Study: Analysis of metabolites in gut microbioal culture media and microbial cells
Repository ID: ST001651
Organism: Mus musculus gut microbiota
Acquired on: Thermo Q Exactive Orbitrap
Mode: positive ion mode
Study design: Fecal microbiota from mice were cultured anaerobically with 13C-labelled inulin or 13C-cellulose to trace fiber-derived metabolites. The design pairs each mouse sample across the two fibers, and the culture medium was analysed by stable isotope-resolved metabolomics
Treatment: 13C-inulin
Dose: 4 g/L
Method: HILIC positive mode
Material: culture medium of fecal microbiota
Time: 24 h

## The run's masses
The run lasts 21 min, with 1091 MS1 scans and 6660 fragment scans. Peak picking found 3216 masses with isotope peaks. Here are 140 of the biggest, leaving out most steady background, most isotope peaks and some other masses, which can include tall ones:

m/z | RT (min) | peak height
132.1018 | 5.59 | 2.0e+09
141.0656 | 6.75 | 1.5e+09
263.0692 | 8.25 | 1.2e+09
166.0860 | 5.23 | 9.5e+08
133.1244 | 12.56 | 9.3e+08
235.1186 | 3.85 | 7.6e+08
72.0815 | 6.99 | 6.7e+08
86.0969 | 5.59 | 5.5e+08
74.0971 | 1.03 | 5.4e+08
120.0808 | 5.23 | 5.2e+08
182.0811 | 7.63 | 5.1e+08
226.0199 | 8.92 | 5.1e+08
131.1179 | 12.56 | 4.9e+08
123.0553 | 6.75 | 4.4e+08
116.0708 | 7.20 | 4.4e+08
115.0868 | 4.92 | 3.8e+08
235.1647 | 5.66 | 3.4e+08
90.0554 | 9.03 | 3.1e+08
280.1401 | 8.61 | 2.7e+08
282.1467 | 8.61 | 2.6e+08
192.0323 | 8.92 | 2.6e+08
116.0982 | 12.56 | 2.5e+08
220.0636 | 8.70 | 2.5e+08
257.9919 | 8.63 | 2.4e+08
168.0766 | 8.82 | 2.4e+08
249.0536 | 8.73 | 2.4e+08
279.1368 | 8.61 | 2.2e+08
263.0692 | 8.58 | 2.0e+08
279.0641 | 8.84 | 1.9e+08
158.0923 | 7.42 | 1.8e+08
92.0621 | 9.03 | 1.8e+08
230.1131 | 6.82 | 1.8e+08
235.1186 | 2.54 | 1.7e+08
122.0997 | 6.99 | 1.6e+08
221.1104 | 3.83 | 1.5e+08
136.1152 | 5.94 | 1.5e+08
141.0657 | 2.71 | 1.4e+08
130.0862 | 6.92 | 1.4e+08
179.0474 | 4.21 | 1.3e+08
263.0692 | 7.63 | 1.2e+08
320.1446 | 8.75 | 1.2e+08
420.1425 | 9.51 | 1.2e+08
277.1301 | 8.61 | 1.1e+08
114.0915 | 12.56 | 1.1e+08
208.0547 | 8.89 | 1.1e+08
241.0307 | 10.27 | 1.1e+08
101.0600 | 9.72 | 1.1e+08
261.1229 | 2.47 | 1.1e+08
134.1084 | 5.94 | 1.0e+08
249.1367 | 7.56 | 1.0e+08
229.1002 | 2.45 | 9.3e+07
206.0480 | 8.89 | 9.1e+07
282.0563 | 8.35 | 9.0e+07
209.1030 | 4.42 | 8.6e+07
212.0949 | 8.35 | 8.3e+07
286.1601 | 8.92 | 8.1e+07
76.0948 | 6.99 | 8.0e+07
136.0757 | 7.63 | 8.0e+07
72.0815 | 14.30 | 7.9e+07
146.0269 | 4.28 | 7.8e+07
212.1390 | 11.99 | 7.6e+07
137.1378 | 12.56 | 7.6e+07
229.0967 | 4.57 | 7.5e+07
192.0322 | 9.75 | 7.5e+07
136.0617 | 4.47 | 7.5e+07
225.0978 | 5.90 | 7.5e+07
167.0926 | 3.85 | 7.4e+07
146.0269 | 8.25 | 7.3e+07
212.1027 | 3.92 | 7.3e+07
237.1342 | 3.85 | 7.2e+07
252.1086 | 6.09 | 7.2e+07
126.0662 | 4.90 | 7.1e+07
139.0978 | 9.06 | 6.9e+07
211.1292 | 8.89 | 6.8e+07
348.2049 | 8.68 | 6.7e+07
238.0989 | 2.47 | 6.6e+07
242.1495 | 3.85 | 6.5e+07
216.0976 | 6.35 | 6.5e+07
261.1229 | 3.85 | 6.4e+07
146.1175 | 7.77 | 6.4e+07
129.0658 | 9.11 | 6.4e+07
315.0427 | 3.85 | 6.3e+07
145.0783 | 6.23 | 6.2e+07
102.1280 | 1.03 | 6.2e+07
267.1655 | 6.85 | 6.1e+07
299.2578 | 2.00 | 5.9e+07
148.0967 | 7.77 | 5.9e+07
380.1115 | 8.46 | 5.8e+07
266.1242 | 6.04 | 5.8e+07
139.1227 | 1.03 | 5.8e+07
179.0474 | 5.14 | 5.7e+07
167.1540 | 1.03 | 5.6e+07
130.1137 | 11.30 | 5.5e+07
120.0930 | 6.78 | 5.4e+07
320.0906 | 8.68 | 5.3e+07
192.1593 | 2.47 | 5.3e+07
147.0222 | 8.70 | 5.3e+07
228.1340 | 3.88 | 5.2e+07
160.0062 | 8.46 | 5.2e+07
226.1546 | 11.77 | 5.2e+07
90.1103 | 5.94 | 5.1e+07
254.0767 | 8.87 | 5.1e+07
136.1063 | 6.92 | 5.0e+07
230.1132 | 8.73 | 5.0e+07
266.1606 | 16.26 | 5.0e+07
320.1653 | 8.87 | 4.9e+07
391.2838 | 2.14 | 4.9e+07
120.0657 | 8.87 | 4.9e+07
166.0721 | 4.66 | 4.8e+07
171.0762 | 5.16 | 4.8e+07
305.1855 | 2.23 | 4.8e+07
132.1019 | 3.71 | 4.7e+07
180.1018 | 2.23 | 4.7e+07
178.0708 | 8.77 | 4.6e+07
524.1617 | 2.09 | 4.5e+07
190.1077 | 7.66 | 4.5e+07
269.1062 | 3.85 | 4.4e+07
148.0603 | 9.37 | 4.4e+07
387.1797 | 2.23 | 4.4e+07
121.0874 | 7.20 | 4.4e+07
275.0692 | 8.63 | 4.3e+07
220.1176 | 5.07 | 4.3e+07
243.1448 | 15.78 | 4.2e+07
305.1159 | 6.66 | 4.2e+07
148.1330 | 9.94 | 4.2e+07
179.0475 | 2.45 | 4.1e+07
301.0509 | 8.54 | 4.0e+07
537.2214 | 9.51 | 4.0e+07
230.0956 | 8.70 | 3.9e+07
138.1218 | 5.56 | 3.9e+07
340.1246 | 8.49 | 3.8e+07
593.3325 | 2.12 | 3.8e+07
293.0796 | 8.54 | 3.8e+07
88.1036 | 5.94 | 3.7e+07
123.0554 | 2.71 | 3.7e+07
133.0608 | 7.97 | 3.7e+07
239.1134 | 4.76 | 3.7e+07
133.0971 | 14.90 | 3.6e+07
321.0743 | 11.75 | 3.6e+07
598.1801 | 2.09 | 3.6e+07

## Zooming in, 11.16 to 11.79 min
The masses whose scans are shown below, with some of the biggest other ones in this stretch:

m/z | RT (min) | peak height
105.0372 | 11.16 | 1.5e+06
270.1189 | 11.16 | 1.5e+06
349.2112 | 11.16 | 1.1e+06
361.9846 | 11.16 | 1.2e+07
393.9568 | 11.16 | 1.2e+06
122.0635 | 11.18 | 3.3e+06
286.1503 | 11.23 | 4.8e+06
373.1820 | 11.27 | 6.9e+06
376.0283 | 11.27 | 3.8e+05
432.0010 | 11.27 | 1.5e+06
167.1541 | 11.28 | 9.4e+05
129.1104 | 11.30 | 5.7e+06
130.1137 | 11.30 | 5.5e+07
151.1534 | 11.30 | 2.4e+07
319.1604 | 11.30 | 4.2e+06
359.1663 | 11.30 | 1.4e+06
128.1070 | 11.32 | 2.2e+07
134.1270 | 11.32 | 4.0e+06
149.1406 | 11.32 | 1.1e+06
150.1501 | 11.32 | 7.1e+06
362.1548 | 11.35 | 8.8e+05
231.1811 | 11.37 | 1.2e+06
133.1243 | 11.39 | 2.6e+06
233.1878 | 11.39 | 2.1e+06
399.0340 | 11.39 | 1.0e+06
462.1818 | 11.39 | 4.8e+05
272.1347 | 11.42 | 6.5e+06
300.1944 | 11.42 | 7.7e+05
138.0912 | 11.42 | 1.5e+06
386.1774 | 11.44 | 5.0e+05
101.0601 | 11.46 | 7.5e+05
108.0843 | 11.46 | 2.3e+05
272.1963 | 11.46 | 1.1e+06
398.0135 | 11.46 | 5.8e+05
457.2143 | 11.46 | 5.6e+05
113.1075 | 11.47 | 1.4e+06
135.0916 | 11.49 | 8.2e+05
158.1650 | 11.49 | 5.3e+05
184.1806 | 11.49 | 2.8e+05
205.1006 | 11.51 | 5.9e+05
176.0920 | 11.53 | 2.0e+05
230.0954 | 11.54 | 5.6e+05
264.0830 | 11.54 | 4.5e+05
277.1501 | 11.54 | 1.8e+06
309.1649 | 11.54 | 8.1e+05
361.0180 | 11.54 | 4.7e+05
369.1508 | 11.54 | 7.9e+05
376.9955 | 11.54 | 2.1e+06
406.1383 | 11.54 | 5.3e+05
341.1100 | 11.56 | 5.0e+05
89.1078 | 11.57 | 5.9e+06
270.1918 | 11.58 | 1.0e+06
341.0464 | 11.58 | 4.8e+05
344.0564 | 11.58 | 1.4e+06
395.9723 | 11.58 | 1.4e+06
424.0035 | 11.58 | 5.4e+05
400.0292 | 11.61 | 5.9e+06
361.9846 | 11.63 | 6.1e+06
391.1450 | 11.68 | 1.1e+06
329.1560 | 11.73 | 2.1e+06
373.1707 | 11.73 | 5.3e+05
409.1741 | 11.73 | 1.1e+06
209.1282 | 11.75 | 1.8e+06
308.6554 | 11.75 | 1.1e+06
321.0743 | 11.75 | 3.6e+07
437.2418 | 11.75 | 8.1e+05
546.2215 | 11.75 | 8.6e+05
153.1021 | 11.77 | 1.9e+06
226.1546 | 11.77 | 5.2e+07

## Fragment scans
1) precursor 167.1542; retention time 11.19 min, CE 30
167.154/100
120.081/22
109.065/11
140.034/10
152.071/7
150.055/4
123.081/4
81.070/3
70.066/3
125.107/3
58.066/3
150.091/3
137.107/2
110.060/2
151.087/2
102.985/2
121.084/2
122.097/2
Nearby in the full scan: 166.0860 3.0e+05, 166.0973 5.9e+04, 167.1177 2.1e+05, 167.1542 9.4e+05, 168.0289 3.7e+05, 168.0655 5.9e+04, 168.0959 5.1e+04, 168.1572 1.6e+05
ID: Tentative composition C10H19N2+. The call may need more than this one scan.

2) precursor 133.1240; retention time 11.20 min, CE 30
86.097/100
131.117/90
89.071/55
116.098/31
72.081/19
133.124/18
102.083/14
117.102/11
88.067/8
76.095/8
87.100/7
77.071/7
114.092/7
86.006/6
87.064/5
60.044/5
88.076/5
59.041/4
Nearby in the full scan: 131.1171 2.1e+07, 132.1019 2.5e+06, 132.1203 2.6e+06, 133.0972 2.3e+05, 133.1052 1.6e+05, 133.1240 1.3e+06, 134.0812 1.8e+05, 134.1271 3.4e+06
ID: Tentative composition C6H15N2O+. What was isolated is the M+2 isotope of that ion.

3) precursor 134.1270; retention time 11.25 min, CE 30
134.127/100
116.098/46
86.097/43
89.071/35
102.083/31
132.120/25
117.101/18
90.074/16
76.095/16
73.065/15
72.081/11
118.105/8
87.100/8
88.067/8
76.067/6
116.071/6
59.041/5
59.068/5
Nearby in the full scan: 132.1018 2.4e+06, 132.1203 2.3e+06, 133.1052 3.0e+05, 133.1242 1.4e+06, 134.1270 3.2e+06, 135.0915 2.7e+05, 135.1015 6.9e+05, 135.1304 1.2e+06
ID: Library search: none. Formula: undetermined. Neutral losses: C2H7N to 89.071. Small ions: 89.071 C3H9N2O+.

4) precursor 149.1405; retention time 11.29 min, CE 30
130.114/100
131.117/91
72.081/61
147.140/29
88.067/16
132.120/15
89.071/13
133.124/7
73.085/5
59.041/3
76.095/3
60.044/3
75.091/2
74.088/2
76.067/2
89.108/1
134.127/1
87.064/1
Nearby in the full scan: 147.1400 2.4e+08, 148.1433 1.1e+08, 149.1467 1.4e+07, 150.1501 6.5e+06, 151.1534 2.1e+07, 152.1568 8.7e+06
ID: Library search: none. Formula: undetermined. Small ions: 89.071 C3H9N2O+, 72.081 C4H10N+. The spectrum may be mixed.

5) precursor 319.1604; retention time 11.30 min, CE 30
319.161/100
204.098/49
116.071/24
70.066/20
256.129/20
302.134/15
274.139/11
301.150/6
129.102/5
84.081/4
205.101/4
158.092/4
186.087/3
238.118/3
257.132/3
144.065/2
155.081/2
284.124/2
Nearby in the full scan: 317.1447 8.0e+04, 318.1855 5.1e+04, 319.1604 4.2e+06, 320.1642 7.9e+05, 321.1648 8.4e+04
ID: Likely formula C12H22N4O6 ([M+H]+, ion C12H23N4O6+).
Fragment ions: 70.066 = C4H8N+ | 84.081 = C5H10N+ | 116.071 = C5H10NO2+ | 129.102 = C6H13N2O+ | 144.065 = C6H10NO3+ | 155.081 = C7H11N2O2+ | 158.092 = C6H12N3O2+ | 186.087 = C7H12N3O3+ | 204.098 = C7H14N3O4+ | 238.118 = C11H16N3O3+ | 256.129 = C11H18N3O4+ loss of CH5NO2 | 274.139 = C11H20N3O5+ loss of CH3NO | 284.124 = C12H18N3O5+ loss of H2O + NH3 | 301.150 = C12H21N4O5+ loss of H2O | 302.134 = C12H20N3O6+ loss of NH3 | 319.161 = C12H23N4O6+ (precursor)

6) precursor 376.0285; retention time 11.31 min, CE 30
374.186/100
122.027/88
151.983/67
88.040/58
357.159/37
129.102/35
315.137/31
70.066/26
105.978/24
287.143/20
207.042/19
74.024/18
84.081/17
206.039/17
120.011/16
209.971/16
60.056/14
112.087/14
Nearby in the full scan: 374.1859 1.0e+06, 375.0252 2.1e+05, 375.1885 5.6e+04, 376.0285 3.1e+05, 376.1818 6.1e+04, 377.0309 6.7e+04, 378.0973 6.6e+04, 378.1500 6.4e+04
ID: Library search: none. Formula: undetermined. Small ions: 129.102 C6H13N2O+, 112.087 C5H10N3+, 88.040 C3H6NO2+, 84.081 C5H10N+, 74.024 C2H4NO2+, 70.066 C4H8N+.

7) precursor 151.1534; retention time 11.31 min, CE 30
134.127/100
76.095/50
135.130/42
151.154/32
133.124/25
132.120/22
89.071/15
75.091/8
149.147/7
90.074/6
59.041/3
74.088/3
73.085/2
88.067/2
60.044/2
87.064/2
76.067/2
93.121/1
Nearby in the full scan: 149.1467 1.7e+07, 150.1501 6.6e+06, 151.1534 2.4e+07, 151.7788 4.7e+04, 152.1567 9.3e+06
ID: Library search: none. Formula: undetermined. Neutral losses: NH3 to 134.127. Small ions: 75.091 C3H11N2+.

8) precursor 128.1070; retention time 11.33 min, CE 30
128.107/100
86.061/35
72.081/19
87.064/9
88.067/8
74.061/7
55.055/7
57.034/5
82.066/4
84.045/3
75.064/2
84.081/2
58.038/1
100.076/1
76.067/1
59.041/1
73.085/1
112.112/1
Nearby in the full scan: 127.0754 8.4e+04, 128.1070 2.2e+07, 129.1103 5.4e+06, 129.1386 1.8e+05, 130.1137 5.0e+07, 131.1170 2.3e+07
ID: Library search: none. Formula: undetermined. Neutral losses: C3H6 to 86.061, C2H6O to 82.066. Small ions: 86.061 C4H8NO+, 84.081 C5H10N+, 84.045 C4H6NO+, 82.066 C5H8N+, 74.061 C3H8NO+, 72.081 C4H10N+.

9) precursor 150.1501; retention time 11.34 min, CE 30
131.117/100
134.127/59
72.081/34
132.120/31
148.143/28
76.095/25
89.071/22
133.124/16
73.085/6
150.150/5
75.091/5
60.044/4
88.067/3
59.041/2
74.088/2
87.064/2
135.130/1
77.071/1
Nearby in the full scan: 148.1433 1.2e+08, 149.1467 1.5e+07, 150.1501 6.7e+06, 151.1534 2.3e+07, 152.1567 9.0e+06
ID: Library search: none. Formula: undetermined. Neutral losses: NH3 to 133.124.

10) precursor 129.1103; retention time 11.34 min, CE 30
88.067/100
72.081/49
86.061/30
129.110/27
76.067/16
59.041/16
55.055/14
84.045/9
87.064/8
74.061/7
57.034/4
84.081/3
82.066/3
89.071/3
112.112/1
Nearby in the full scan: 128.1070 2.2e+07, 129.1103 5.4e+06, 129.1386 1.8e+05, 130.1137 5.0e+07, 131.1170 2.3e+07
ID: Composition C7H14NO+; not identified further. What was isolated is the M+1 isotope of that ion.

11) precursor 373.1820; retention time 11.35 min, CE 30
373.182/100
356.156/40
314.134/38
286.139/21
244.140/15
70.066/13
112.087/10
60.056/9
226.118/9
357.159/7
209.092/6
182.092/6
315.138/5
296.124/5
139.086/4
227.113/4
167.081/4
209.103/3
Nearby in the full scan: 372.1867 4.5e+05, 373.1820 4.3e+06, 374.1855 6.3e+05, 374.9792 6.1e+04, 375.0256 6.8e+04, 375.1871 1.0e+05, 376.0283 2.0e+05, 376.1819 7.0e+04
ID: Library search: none. Ranked ion formulas (unconfirmed): C14H25N6O6+, score 0.42. Neutral losses: NH3 to 356.156, C5H7NO3 to 244.140. Small ions: 112.087 C5H10N3+, 70.066 C4H8N+.

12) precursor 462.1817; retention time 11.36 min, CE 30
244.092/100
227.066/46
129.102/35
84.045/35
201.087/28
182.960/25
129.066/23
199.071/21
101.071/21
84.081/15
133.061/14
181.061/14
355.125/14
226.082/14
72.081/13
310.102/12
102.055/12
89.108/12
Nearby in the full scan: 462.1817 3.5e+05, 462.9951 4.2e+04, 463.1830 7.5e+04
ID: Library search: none. Formula: undetermined. Small ions: 129.102 C6H13N2O+, 129.066 C5H9N2O2+, 102.055 C4H8NO2+, 101.071 C4H9N2O+, 89.108 C4H13N2+, 84.081 C5H10N+, 84.045 C4H6NO+, 72.081 C4H10N+.

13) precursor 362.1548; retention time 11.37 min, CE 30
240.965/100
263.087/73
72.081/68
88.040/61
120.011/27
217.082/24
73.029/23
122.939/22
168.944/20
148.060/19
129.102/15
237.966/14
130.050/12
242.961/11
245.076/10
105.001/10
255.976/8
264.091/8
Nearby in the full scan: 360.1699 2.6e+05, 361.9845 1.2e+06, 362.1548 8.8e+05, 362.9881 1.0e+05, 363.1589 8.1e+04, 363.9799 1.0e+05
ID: Composition C14H24N3O8+; not identified further. The spectrum may be mixed.
Fragment ions: 72.081 = C4H10N+ | 73.029 = C3H5O2+ | 88.040 = C3H6NO2+ | 129.102 = C6H13N2O+ | 130.050 = C5H8NO3+ | 148.060 = C5H10NO4+ | 217.082 = C8H13N2O5+ | 245.076 = C9H13N2O6+ | 263.087 = C9H15N2O7+ loss of C5H9NO

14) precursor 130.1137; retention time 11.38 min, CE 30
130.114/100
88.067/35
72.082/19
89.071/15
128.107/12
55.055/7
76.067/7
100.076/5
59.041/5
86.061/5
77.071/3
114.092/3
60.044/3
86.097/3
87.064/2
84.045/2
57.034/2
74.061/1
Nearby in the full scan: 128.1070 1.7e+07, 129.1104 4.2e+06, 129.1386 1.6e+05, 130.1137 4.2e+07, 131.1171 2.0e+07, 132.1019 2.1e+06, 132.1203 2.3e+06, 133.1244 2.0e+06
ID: Composition C7H14NO+; not identified further. What was isolated is the M+2 isotope of that ion.

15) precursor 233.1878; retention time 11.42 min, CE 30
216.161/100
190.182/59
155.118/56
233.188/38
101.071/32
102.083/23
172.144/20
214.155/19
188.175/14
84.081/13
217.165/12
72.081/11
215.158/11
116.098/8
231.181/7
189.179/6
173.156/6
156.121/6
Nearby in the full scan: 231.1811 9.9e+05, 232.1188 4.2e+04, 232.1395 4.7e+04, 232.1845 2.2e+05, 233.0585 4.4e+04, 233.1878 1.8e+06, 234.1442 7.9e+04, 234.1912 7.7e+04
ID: Tentative composition C10H23N4O2+. What was isolated is the M+2 isotope of that ion.

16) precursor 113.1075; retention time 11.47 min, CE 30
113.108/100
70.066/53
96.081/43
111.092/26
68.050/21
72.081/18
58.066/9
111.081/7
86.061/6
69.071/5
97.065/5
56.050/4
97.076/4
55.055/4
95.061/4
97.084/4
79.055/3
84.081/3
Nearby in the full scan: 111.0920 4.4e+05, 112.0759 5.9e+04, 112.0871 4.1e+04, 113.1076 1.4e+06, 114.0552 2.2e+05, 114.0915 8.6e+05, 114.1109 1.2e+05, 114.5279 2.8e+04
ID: Composition C6H13N2+; not identified further.
Fragment ions: 55.055 = C4H7+ loss of C2H6N2 | 56.050 = C3H6N+ loss of C3H7N | 58.066 = C3H8N+ loss of C3H5N | 68.050 = C4H6N+ loss of C2H7N | 69.071 = C5H9+ loss of CH4N2 | 70.066 = C4H8N+ loss of C2H5N | 72.081 = C4H10N+ loss of C2H3N | 84.081 = C5H10N+ loss of CH3N | 96.081 = C6H10N+ loss of NH3 | 97.076 = C5H9N2+ loss of CH4 | 113.108 = C6H13N2+ (precursor)

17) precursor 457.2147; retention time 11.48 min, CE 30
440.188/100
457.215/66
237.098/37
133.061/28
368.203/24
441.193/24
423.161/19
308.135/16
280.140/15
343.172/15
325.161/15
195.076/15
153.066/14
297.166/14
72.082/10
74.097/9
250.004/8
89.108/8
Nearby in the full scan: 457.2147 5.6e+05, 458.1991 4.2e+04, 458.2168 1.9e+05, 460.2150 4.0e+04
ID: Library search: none. Ranked ion formulas (unconfirmed): C19H34N2NaO9+, score 0.33; C16H33N4O11+, score 0.14. Neutral losses: NH3 to 440.188. Small ions: 89.108 C4H13N2+, 74.097 C4H12N+.

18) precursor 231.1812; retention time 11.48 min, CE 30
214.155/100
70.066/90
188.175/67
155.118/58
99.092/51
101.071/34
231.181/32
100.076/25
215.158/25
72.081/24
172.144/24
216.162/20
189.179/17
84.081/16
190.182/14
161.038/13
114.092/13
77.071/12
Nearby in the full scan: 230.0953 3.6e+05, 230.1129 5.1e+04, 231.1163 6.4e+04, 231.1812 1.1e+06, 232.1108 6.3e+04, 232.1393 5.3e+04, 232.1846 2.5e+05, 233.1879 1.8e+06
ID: Likely formula C10H22N4O2 ([M+H]+, ion C10H23N4O2+). Likely class: Carboximidic acids and derivatives.
Fragment ions: 70.066 = C4H8N+ | 72.081 = C4H10N+ | 77.071 = C2H9N2O+ | 84.081 = C5H10N+ | 99.092 = C5H11N2+ | 100.076 = C5H10NO+ | 101.071 = C4H9N2O+ | 114.092 = C6H12NO+ | 155.118 = C8H15N2O+ loss of C2H8N2O | 172.144 = C8H18N3O+ loss of C2H5NO | 188.175 = C9H22N3O+ loss of HNCO | 214.155 = C10H20N3O2+ loss of NH3 | 231.181 = C10H23N4O2+ (precursor)

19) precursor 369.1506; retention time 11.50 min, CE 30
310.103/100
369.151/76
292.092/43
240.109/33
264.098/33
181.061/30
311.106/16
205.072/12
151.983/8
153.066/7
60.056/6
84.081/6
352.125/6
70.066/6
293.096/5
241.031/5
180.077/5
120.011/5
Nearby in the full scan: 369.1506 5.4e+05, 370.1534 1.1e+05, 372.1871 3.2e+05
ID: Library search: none. Formula: undetermined. Neutral losses: C5H7NO3 to 240.109. Small ions: 153.066 C7H9N2O2+, 84.081 C5H10N+, 70.066 C4H8N+.

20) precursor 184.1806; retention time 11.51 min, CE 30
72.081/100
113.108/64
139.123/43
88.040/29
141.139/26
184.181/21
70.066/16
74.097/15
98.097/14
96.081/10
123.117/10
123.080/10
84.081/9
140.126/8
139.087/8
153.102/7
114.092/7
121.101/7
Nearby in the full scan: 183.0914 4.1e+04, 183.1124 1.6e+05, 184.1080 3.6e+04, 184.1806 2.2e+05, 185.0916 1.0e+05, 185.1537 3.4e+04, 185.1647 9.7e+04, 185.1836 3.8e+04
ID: Likely formula C10H21N3 ([M+H]+, ion C10H22N3+).
Fragment ions: 70.066 = C4H8N+ | 72.081 = C4H10N+ | 74.097 = C4H12N+ | 84.081 = C5H10N+ | 96.081 = C6H10N+ loss of C4H12N2 | 98.097 = C6H12N+ loss of C4H10N2 | 113.108 = C6H13N2+ loss of C4H9N | 123.117 = C9H15+ loss of CH7N3 | 139.123 = C8H15N2+ loss of C2H7N | 141.139 = C8H17N2+ loss of C2H5N | 184.181 = C10H22N3+ (precursor)

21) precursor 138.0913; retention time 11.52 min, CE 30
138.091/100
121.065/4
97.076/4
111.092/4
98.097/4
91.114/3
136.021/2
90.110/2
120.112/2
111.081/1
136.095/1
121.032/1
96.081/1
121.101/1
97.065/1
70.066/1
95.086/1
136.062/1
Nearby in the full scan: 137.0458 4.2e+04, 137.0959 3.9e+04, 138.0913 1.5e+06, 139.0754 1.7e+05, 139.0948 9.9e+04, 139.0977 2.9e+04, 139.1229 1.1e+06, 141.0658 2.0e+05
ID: Composition C8H12NO+; not identified further.

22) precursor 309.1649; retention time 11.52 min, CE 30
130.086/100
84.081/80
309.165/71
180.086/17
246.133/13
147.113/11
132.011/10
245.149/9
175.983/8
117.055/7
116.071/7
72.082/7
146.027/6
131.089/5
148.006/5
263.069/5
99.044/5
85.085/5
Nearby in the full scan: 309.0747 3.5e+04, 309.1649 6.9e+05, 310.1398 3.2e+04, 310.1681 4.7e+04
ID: Likely formula C12H24N2O7 ([M+H]+, ion C12H25N2O7+).
Fragment ions: 72.082 = C4H10N+ | 84.081 = C5H10N+ | 99.044 = C5H7O2+ | 116.071 = C5H10NO2+ | 117.055 = C5H9O3+ | 130.086 = C6H12NO2+ | 147.113 = C6H15N2O2+ | 180.086 = C6H14NO5+ | 245.149 = C11H21N2O4+ loss of CH2O2 + H2O | 246.133 = C11H20NO5+ loss of CH5NO2 | 309.165 = C12H25N2O7+ (precursor)

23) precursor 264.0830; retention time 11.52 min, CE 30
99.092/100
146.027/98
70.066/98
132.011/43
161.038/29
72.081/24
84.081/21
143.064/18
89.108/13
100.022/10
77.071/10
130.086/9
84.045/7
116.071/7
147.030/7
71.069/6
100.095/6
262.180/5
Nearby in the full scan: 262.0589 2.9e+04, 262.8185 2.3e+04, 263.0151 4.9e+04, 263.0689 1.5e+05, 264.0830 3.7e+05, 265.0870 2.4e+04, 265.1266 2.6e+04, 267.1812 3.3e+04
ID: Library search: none. Formula: undetermined. Small ions: 130.086 C6H12NO2+, 116.071 C5H10NO2+, 84.081 C5H10N+, 84.045 C4H6NO+, 77.071 C2H9N2O+, 72.081 C4H10N+.

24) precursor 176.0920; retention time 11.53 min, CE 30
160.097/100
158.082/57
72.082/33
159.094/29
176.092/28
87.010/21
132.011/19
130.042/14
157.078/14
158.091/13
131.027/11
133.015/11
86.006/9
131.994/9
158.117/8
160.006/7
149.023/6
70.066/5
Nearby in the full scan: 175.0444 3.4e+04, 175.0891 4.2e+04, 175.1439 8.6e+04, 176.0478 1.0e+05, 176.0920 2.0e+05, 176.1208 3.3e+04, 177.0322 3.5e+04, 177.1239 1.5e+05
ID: Likely formula C7H13NO4 ([M+H]+, ion C7H14NO4+).

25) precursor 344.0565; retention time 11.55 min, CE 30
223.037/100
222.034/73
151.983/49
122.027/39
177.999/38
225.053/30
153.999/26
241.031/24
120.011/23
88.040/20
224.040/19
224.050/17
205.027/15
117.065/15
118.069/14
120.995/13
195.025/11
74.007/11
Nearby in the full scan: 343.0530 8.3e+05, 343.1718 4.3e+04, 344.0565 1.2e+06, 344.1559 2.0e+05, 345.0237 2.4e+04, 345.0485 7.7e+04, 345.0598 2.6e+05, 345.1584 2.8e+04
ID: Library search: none. Formula: undetermined. Small ions: 88.040 C3H6NO2+.

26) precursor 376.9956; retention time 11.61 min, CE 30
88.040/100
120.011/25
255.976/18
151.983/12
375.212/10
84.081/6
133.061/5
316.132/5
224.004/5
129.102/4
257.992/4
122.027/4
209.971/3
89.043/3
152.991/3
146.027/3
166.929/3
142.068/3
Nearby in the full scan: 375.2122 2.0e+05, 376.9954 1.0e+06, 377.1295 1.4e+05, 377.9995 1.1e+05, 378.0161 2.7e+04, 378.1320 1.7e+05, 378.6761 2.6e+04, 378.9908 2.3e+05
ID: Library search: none. Ranked ion formulas (unconfirmed): C10H15KN2O7PS+, score 0.08. Small ions: 88.040 C3H6NO2+, 84.081 C5H10N+.

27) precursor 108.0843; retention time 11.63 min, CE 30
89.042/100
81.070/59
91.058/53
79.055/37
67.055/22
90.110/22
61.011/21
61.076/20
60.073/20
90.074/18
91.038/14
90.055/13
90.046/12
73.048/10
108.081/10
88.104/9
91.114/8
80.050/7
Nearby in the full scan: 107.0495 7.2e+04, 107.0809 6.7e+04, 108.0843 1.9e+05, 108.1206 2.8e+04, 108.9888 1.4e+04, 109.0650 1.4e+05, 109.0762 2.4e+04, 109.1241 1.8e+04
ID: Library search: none. Formula: undetermined. Neutral losses: NH3 to 91.058, H2O to 90.074, H2O + NH3 to 73.048.

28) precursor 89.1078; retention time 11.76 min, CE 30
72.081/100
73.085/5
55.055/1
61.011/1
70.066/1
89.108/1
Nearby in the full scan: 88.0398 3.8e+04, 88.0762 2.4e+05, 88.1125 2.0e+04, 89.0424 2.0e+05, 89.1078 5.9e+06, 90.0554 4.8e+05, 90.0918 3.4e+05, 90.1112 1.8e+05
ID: Likely formula C4H12N2 ([M+H]+, ion C4H13N2+). Likely class: Organonitrogen compounds.
Fragment ions: 72.081 = C4H10N+ loss of NH3 | 89.108 = C4H13N2+ (precursor)
Ranked candidates for C4H12N2 [M+H]+: Putrescine, NCCCCN: 16% | 1,1-Dimethylethylenediamine, CN(C)CCN: 5% | N-Ethylethylenediamine, CCNCCN: 3% | not listed: 76%

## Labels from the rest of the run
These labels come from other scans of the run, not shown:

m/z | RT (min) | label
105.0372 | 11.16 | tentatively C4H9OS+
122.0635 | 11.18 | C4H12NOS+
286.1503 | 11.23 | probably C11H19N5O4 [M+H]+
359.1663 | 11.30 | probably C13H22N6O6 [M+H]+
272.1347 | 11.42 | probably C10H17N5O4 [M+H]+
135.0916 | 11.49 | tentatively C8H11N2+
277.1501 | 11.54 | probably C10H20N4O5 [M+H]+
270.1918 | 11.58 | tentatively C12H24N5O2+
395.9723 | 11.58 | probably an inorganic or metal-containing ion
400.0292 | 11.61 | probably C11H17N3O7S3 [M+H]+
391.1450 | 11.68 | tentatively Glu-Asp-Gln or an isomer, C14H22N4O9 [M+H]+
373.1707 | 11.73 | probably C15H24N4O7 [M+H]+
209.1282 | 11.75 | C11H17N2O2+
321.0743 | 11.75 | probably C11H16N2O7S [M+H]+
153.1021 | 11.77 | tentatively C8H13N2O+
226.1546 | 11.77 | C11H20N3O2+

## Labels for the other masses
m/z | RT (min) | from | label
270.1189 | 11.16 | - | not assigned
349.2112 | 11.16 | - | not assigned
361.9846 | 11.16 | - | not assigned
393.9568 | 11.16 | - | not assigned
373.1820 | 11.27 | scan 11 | not assigned
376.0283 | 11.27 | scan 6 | not assigned
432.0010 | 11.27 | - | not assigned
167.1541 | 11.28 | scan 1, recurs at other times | tentatively C10H19N2+ (perhaps background, or a peak's tail)
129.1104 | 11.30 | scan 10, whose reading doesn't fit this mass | not assigned
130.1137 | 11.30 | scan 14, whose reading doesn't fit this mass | not assigned
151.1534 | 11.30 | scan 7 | not assigned
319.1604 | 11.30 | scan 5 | probably C12H22N4O6 [M+H]+
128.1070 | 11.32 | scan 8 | not assigned
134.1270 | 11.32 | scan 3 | not assigned
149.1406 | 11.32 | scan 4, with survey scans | probably an isotope peak of 148.1433
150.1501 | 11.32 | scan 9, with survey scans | probably an isotope peak of 148.1433
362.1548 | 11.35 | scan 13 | C14H24N3O8+ (the spectrum may be mixed)
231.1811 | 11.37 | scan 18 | probably C10H22N4O2 [M+H]+
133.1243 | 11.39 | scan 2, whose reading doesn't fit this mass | not assigned
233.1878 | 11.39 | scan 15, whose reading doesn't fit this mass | not assigned
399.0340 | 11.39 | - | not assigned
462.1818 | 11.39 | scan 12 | not assigned
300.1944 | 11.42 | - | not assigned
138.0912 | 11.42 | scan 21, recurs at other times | probably C8H12NO+ (perhaps background, or a peak's tail)
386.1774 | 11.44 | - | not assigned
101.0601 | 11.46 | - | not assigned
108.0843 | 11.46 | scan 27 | not assigned
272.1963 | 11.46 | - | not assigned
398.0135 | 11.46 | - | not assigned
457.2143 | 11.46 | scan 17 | not assigned
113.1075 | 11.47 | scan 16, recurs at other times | C6H13N2+ (perhaps background, or a peak's tail)
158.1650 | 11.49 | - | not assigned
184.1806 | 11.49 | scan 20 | probably C10H21N3 [M+H]+
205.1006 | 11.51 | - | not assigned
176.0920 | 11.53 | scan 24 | probably C7H13NO4 [M+H]+
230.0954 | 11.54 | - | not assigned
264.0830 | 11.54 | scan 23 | not assigned
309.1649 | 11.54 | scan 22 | probably C12H24N2O7 [M+H]+
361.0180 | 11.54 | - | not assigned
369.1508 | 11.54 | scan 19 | not assigned
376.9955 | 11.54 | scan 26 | not assigned
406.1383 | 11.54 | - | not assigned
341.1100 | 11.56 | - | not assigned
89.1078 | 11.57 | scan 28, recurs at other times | probably C4H12N2 [M+H]+ (perhaps background, or a peak's tail)
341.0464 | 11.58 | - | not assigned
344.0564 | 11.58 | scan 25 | not assigned
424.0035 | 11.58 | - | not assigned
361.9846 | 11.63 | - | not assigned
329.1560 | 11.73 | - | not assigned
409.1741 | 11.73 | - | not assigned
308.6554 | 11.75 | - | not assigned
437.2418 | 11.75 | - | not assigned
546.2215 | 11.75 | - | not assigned